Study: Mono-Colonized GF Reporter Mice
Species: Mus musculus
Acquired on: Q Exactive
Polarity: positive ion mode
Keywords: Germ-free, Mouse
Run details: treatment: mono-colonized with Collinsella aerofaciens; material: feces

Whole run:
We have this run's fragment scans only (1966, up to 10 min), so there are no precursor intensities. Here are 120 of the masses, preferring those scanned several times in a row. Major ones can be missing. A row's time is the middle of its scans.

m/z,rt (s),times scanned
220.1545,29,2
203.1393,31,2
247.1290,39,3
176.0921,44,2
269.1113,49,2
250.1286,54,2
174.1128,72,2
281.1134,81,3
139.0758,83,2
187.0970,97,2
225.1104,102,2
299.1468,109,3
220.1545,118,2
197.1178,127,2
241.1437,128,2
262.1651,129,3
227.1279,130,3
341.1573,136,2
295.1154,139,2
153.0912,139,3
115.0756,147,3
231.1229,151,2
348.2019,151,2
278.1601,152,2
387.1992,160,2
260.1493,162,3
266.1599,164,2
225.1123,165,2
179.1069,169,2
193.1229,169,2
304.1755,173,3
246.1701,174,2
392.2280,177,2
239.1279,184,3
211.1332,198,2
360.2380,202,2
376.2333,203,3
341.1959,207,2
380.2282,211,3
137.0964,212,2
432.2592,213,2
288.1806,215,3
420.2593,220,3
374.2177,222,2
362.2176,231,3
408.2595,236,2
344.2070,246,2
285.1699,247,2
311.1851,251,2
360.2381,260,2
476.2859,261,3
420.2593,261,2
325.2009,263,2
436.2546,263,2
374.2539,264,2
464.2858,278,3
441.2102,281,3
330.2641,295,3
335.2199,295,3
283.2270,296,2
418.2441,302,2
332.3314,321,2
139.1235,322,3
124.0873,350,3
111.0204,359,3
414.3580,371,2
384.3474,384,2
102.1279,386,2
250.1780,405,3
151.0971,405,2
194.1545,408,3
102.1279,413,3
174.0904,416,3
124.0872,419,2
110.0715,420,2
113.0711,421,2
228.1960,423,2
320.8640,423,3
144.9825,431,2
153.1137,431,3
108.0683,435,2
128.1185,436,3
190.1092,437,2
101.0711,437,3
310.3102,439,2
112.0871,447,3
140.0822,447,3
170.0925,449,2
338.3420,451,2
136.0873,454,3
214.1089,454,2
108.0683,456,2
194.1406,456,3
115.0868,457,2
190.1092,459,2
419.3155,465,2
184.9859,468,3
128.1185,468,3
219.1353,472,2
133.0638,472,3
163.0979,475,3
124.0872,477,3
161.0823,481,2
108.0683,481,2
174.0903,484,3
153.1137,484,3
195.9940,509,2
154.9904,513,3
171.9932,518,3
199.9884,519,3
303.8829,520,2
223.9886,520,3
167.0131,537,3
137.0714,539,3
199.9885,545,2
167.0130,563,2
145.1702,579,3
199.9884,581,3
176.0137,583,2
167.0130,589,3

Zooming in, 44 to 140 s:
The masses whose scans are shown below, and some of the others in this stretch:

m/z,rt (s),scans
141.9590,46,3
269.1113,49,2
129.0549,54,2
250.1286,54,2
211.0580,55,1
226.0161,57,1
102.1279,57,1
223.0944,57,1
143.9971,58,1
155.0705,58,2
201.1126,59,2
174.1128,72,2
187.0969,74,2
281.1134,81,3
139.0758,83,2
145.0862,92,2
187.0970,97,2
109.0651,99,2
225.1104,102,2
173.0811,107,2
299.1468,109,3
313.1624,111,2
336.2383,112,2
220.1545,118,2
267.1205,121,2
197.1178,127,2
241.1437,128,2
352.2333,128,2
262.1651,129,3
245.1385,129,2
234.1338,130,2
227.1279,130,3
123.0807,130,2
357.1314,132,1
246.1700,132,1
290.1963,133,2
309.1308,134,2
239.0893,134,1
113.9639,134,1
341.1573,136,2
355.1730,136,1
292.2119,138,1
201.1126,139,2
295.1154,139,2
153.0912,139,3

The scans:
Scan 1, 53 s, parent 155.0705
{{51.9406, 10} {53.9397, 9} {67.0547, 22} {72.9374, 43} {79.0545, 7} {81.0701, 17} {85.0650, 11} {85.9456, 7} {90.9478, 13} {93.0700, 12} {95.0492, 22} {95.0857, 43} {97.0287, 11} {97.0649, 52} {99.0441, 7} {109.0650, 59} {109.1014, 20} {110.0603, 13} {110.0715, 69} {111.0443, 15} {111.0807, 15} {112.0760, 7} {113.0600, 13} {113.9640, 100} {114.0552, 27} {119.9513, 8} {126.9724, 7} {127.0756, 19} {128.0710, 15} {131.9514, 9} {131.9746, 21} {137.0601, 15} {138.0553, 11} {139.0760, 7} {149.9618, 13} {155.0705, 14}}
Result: Tentative composition C8H11O3+.

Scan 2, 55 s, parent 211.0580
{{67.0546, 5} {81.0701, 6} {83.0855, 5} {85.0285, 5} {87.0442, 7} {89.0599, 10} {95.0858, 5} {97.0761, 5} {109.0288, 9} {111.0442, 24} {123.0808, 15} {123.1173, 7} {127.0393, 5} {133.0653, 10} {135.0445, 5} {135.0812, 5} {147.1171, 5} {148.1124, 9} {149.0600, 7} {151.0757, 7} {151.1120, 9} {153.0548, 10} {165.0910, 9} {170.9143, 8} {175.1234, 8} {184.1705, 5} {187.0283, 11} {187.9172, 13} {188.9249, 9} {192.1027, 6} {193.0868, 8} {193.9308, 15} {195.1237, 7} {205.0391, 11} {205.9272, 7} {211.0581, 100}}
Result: Ion formula C8H12NaO5+; adduct and structure open. This ion alone may not settle the call.

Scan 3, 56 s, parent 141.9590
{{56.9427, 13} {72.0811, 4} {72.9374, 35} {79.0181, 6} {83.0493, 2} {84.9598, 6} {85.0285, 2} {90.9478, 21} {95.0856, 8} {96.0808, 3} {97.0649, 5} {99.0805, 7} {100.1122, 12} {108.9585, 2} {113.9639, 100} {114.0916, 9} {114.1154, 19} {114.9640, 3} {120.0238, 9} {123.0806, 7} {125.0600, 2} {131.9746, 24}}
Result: Likely inorganic or metal-containing ion. Confidence 0.80.

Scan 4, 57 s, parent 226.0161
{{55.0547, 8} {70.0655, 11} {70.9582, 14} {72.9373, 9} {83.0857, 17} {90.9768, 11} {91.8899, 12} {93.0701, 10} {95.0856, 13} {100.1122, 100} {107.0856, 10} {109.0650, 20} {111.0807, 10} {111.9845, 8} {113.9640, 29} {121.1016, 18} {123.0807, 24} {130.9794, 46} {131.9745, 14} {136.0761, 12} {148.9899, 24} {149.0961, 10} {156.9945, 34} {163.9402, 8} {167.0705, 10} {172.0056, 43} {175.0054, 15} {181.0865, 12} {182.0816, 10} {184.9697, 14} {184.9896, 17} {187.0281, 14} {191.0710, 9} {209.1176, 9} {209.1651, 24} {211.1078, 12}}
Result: Probably not a sample metabolite as such: iron adduct ion, FeC8H12NO3+. Confidence 0.86.

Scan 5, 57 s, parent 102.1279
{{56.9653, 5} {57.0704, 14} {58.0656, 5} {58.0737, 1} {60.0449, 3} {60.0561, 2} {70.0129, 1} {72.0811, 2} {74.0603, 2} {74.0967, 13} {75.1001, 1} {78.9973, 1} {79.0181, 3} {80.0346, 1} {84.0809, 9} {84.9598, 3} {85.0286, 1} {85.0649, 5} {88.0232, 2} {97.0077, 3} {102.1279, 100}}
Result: [M+H]+ of C6H15N; best candidate, uncertain: Triethylamine, CCN(CC)CC.

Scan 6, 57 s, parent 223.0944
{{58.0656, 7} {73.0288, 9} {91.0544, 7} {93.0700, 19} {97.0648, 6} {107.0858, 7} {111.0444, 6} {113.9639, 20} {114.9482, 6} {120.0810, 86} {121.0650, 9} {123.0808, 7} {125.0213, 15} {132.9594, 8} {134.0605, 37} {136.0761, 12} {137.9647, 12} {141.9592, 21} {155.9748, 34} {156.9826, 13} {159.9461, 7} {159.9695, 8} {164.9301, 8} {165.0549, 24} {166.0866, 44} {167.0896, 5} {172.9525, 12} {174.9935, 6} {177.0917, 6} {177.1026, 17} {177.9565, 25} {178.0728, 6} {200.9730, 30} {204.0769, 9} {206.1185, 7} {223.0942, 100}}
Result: By mass alone: 120.0810 C8H10N+, 111.0444 C6H7O2+, 107.0858 C8H11+, 97.0648 C6H9O+, 93.0700 C7H9+, 73.0288 C3H5O2+, 58.0656 C3H8N+.

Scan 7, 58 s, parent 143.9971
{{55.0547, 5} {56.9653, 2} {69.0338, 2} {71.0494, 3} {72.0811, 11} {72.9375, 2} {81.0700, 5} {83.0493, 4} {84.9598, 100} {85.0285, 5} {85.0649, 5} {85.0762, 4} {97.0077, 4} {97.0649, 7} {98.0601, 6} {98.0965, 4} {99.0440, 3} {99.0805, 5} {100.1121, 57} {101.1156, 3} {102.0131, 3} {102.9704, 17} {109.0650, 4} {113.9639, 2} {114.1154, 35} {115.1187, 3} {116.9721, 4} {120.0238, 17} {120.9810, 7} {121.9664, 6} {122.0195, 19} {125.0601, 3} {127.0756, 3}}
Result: Not annotated.

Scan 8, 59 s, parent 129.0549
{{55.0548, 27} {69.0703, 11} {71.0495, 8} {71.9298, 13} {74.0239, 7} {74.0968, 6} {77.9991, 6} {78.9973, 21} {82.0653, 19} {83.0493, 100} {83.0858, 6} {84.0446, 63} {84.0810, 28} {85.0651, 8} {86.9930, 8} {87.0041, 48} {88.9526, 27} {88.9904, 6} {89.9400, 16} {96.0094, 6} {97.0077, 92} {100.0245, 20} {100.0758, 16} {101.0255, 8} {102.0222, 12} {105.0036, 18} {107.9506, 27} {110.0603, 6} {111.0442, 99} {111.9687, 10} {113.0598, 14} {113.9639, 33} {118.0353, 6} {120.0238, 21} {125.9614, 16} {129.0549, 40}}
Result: Losses from the precursor: H2O to 111.0442, CH2O2 to 83.0493, C2H2O3 to 55.0548. By mass alone: 113.0598 C6H9O2+, 111.0442 C6H7O2+, 85.0651 C5H9O+, 84.0446 C4H6NO+, 83.0493 C5H7O+, 74.0239 C2H4NO2+, 71.0495 C4H7O+, 69.0703 C5H9+, 55.0548 C4H7+.

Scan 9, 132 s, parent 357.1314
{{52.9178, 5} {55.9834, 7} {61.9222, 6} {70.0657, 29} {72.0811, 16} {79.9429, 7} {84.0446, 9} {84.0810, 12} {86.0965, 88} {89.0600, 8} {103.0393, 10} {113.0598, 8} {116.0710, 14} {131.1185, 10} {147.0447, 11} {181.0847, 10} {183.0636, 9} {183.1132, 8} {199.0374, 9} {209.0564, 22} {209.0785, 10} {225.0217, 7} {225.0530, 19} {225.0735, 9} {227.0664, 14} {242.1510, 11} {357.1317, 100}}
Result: By mass alone: 131.1185 C6H15N2O+, 116.0710 C5H10NO2+, 113.0598 C6H9O2+, 103.0393 C4H7O3+, 89.0600 C4H9O2+, 86.0965 C5H12N+, 84.0810 C5H10N+, 84.0446 C4H6NO+, 72.0811 C4H10N+, 70.0657 C4H8N+. Candidate ion formulas, none certain: C16H17N6O4+, score 0.17.

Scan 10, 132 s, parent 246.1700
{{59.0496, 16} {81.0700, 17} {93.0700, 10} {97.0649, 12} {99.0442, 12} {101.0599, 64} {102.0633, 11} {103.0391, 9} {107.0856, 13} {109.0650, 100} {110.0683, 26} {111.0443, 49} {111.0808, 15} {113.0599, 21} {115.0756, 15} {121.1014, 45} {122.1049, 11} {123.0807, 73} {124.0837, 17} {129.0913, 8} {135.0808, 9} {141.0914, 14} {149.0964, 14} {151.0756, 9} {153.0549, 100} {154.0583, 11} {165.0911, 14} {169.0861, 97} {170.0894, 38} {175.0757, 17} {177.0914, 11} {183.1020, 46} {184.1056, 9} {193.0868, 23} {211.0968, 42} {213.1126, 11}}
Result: Likely formula C12H20O4 ([M+NH4]+, ion C12H24NO4+). Confidence 0.75.
Peak assignments: 59.0496 C3H7O+; 81.0700 C6H9+; 93.0700 C7H9+; 97.0649 C6H9O+; 99.0442 C5H7O2+; 101.0599 C5H9O2+; 103.0391 C4H7O3+; 107.0856 C8H11+; 109.0650 C7H9O+; 111.0443 C6H7O2+; 111.0808 C7H11O+; 113.0599 C6H9O2+; 115.0756 C6H11O2+; 129.0913 C7H13O2+; 135.0808 C9H11O+; 141.0914 C8H13O2+; 149.0964 C10H13O+; 151.0756 C9H11O2+; 165.0911 C10H13O2+; 169.0861 C9H13O3+; 183.1020 C10H15O3+

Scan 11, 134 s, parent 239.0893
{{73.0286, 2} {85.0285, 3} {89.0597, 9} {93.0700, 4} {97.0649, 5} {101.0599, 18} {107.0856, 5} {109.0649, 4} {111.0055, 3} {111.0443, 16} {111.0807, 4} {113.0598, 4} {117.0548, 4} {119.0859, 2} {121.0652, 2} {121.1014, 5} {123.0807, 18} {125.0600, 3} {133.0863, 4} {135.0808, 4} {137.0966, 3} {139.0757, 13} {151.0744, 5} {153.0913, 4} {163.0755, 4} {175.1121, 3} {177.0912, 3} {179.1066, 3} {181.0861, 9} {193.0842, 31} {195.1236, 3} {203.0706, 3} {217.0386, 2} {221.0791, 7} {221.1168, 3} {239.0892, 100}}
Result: Tentative composition C10H16NaO5+. A better scan would help confirm this. Confidence 0.73.
Peak assignments: 73.0286 C3H5O2+; 85.0285 C4H5O2+; 89.0597 C4H9O2+; 93.0700 C7H9+; 97.0649 C6H9O+; 101.0599 C5H9O2+; 107.0856 C8H11+; 109.0649 C7H9O+; 111.0055 C3H4NaO3+; 111.0443 C6H7O2+; 111.0807 C7H11O+; 113.0598 C6H9O2+; 117.0548 C5H9O3+; 119.0859 C9H11+; 121.0652 C8H9O+; 125.0600 C7H9O2+; 133.0863 C6H13O3+; 135.0808 C9H11O+; 139.0757 C8H11O2+; 153.0913 C9H13O2+ loss of CH3NaO3; 163.0755 C10H11O2+; 181.0861 C10H13O3+; 193.0842 C9H14NaO3+ loss of CH2O2; 221.0791 C10H14NaO4+ loss of H2O; 239.0892 C10H16NaO5+ (precursor)

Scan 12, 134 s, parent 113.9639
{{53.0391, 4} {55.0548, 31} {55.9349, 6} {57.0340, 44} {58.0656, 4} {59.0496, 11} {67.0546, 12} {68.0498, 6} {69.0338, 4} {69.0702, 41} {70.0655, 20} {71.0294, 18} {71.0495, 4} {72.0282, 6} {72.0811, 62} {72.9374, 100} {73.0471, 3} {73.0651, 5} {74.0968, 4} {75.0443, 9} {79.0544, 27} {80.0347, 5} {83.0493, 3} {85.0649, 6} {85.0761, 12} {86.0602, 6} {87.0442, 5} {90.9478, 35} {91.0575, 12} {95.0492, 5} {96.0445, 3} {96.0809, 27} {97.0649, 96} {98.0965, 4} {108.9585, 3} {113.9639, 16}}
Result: Probably not a sample metabolite as such: iron adduct ion, FeC2H4NO+. A better scan would help confirm this. Confidence 0.95.

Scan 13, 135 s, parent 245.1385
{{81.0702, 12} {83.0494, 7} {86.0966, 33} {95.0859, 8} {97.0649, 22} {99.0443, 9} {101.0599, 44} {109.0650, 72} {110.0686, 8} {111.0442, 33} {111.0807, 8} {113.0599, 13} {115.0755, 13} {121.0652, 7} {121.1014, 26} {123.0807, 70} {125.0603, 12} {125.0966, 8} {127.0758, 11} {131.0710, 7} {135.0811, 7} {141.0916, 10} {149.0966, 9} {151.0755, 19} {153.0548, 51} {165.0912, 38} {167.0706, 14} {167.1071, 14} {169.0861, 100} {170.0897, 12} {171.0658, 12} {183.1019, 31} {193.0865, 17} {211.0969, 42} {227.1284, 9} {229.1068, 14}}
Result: By mass alone: 171.0658 C8H11O4+, 141.0916 C8H13O2+, 131.0710 C6H11O3+, 127.0758 C7H11O2+, 125.0966 C8H13O+, 125.0603 C7H9O2+, 115.0755 C6H11O2+, 113.0599 C6H9O2+, 111.0807 C7H11O+, 111.0442 C6H7O2+, 109.0650 C7H9O+, 101.0599 C5H9O2+, 99.0443 C5H7O2+, 97.0649 C6H9O+, 95.0859 C7H11+, 86.0966 C5H12N+, 83.0494 C5H7O+, 81.0702 C6H9+.

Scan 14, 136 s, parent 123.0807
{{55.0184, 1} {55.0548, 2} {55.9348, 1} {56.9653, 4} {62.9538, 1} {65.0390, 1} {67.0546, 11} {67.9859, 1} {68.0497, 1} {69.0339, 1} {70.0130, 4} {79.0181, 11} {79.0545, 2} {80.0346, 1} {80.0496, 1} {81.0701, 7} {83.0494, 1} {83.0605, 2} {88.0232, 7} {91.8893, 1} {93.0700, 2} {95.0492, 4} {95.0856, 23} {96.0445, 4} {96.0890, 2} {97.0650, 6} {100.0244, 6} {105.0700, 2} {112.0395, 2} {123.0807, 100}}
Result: Likely formula C8H10O ([M+H]+, ion C8H11O+). Confidence 0.85.
Peak assignments: 55.0184 C3H3O+ loss of C5H8; 55.0548 C4H7+ loss of C4H4O; 65.0390 C5H5+ loss of C3H6O; 67.0546 C5H7+ loss of C3H4O; 79.0181 C5H3O+ loss of C3H8; 79.0545 C6H7+ loss of C2H4O; 81.0701 C6H9+ loss of C2H2O; 83.0494 C5H7O+ loss of C3H4; 93.0700 C7H9+ loss of CH2O; 95.0492 C6H7O+ loss of C2H4; 95.0856 C7H11+ loss of CO; 97.0650 C6H9O+ loss of C2H2; 105.0700 C8H9+ loss of H2O

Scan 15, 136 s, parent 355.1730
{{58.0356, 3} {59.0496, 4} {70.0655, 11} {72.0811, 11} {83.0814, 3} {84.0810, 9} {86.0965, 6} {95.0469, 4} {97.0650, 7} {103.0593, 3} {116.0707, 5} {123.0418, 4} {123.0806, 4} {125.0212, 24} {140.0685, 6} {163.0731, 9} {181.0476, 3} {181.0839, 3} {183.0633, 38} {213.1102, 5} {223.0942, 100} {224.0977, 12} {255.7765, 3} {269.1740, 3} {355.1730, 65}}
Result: By mass alone: 116.0707 C5H10NO2+, 97.0650 C6H9O+, 86.0965 C5H12N+, 84.0810 C5H10N+, 72.0811 C4H10N+, 70.0655 C4H8N+.

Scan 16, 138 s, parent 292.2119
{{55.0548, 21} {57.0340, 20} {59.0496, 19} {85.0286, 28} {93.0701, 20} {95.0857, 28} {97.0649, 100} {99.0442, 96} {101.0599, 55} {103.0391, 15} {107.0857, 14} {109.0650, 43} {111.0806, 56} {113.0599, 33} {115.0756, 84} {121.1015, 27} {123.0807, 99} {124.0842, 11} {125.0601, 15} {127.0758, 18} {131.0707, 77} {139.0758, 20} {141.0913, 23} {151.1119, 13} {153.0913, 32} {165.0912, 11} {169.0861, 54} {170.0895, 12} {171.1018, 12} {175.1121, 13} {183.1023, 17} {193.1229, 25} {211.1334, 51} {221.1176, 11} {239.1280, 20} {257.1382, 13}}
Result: Tentative composition C14H30NO5+. This ion alone may not settle the call. Confidence 0.53.
Peak assignments: 55.0548 C4H7+; 57.0340 C3H5O+; 59.0496 C3H7O+; 85.0286 C4H5O2+; 93.0701 C7H9+; 95.0857 C7H11+; 97.0649 C6H9O+; 99.0442 C5H7O2+; 101.0599 C5H9O2+; 103.0391 C4H7O3+; 107.0857 C8H11+; 109.0650 C7H9O+; 111.0806 C7H11O+; 113.0599 C6H9O2+; 115.0756 C6H11O2+; 125.0601 C7H9O2+; 127.0758 C7H11O2+; 131.0707 C6H11O3+; 139.0758 C8H11O2+; 141.0913 C8H13O2+; 151.1119 C10H15O+; 153.0913 C9H13O2+; 175.1121 C12H15O+; 193.1229 C12H17O2+; 211.1334 C12H19O3+

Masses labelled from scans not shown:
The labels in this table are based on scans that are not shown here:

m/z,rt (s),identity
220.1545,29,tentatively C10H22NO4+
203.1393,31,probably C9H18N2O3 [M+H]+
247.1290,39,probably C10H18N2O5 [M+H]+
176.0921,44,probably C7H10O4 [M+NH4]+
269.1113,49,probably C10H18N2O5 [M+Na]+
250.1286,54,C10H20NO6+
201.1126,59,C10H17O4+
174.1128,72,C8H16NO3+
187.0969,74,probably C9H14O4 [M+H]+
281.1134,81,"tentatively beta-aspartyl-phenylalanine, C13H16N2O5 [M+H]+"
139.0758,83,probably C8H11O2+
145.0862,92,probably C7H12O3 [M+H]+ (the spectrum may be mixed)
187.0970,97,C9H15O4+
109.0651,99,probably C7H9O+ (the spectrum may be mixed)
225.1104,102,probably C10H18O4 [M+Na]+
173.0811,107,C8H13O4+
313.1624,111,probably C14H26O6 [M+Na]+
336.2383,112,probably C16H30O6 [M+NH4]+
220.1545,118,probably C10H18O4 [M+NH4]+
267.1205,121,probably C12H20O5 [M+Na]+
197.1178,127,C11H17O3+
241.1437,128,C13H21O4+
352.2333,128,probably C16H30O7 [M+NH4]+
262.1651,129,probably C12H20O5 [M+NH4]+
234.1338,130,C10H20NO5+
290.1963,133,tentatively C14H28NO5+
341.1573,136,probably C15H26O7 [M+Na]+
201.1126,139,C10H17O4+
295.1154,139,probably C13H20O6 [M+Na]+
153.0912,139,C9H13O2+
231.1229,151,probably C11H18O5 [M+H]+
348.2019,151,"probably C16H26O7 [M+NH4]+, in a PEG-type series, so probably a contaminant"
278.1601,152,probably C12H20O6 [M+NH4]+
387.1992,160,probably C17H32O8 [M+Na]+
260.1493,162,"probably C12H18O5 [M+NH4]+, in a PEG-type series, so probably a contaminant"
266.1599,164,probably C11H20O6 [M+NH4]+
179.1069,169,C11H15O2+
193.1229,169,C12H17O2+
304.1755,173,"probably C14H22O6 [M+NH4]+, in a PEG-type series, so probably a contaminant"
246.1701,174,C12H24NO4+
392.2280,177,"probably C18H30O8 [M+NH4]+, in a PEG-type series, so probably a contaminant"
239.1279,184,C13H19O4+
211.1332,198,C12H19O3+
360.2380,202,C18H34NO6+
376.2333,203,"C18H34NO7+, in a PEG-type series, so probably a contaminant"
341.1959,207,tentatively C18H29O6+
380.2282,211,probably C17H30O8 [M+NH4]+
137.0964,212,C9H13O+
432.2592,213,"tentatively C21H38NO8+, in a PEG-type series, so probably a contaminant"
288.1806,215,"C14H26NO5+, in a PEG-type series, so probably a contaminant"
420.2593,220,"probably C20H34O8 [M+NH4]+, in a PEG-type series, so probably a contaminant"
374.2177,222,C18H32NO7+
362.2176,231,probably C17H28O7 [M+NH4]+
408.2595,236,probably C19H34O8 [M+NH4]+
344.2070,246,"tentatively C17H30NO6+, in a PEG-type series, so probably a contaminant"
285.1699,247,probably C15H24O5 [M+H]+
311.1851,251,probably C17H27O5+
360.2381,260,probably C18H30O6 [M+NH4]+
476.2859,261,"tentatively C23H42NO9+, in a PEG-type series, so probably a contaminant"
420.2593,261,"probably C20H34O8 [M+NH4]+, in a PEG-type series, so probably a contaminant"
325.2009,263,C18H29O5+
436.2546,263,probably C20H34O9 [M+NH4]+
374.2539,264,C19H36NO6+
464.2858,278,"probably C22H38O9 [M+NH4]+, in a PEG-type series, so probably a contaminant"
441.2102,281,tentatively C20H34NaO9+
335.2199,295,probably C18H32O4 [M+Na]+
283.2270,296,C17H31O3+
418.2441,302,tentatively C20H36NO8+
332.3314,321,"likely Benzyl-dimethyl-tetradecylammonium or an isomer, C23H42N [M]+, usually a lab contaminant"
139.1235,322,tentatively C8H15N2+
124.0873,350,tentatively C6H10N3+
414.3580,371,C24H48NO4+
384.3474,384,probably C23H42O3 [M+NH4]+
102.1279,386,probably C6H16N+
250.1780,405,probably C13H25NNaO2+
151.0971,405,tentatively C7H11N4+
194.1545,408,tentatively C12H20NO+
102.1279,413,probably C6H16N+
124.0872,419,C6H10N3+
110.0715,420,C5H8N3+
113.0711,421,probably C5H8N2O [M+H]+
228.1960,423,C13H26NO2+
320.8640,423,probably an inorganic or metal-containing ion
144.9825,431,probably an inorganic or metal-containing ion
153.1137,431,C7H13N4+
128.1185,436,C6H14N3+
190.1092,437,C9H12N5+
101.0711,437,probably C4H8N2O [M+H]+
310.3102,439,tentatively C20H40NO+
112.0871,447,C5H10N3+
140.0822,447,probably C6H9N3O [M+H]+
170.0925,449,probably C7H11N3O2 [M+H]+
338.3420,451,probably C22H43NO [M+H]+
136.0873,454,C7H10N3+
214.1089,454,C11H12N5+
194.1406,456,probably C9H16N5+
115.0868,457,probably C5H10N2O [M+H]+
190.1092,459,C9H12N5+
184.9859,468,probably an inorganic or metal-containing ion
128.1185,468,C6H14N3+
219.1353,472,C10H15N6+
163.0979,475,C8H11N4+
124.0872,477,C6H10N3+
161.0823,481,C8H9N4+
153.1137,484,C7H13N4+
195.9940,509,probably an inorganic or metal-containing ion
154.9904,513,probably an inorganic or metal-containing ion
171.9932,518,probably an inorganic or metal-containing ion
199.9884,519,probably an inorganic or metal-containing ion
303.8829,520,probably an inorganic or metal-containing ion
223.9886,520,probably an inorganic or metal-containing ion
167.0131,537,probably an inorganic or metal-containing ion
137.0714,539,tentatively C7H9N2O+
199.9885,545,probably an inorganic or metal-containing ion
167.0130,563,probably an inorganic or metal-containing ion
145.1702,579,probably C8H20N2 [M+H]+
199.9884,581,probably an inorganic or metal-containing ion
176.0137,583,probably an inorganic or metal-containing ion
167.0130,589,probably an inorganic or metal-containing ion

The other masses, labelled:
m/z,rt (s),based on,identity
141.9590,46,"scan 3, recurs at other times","probably an inorganic or metal-containing ion (perhaps background, or a peak's tail)"
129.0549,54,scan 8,no label
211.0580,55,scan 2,probably C8H12NaO5+
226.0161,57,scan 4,probably an iron adduct ion
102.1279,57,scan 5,"tentatively Triethylamine, C6H15N [M+H]+, usually a lab contaminant"
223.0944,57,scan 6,no label
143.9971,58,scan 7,no label
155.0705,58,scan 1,tentatively C8H11O3+
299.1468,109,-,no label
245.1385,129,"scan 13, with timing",probably [M+H]+ of the molecule that gives 262.1651 (C12H20O5)
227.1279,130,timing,probably [M+H-H2O]+ of the molecule that gives 262.1651 (C12H20O5)
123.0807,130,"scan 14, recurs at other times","probably C8H10O [M+H]+ (perhaps background, or a peak's tail)"
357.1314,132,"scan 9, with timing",probably [M+K]+ of the molecule that gives 341.1573 (C15H26O7)
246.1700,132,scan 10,probably C12H20O4 [M+NH4]+
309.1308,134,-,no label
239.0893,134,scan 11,tentatively C10H16NaO5+
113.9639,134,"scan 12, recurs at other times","probably an iron adduct ion (perhaps background, or a peak's tail)"
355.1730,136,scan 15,no label
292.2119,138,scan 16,tentatively C14H30NO5+
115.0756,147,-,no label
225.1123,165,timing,"probably [M+H-H2O]+ of the molecule that gives 260.1493 (C12H18O5), in a PEG-type series, so probably a contaminant"
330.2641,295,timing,probably [M+NH4]+ of the molecule that gives 335.2199 (C18H32O4)
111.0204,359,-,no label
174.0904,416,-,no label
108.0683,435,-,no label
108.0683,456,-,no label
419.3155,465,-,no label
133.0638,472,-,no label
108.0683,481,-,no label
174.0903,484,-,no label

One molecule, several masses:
- At 129 s, 3 masses probably come from one molecule, C12H20O5: 262.1651 [M+NH4]+, 245.1385 [M+H]+ and 227.1279 [M+H-H2O]+.
- At 136 s, 2 masses probably come from one molecule, C15H26O7: 341.1573 [M+Na]+ and 357.1314 [M+K]+.
- At 162 s, 2 masses probably come from one molecule, C12H18O5, in a PEG-type series, so probably a contaminant: 260.1493 [M+NH4]+ and 225.1123 [M+H-H2O]+.
- At 295 s, 2 masses probably come from one molecule, C18H32O4: 335.2199 [M+Na]+ and 330.2641 [M+NH4]+.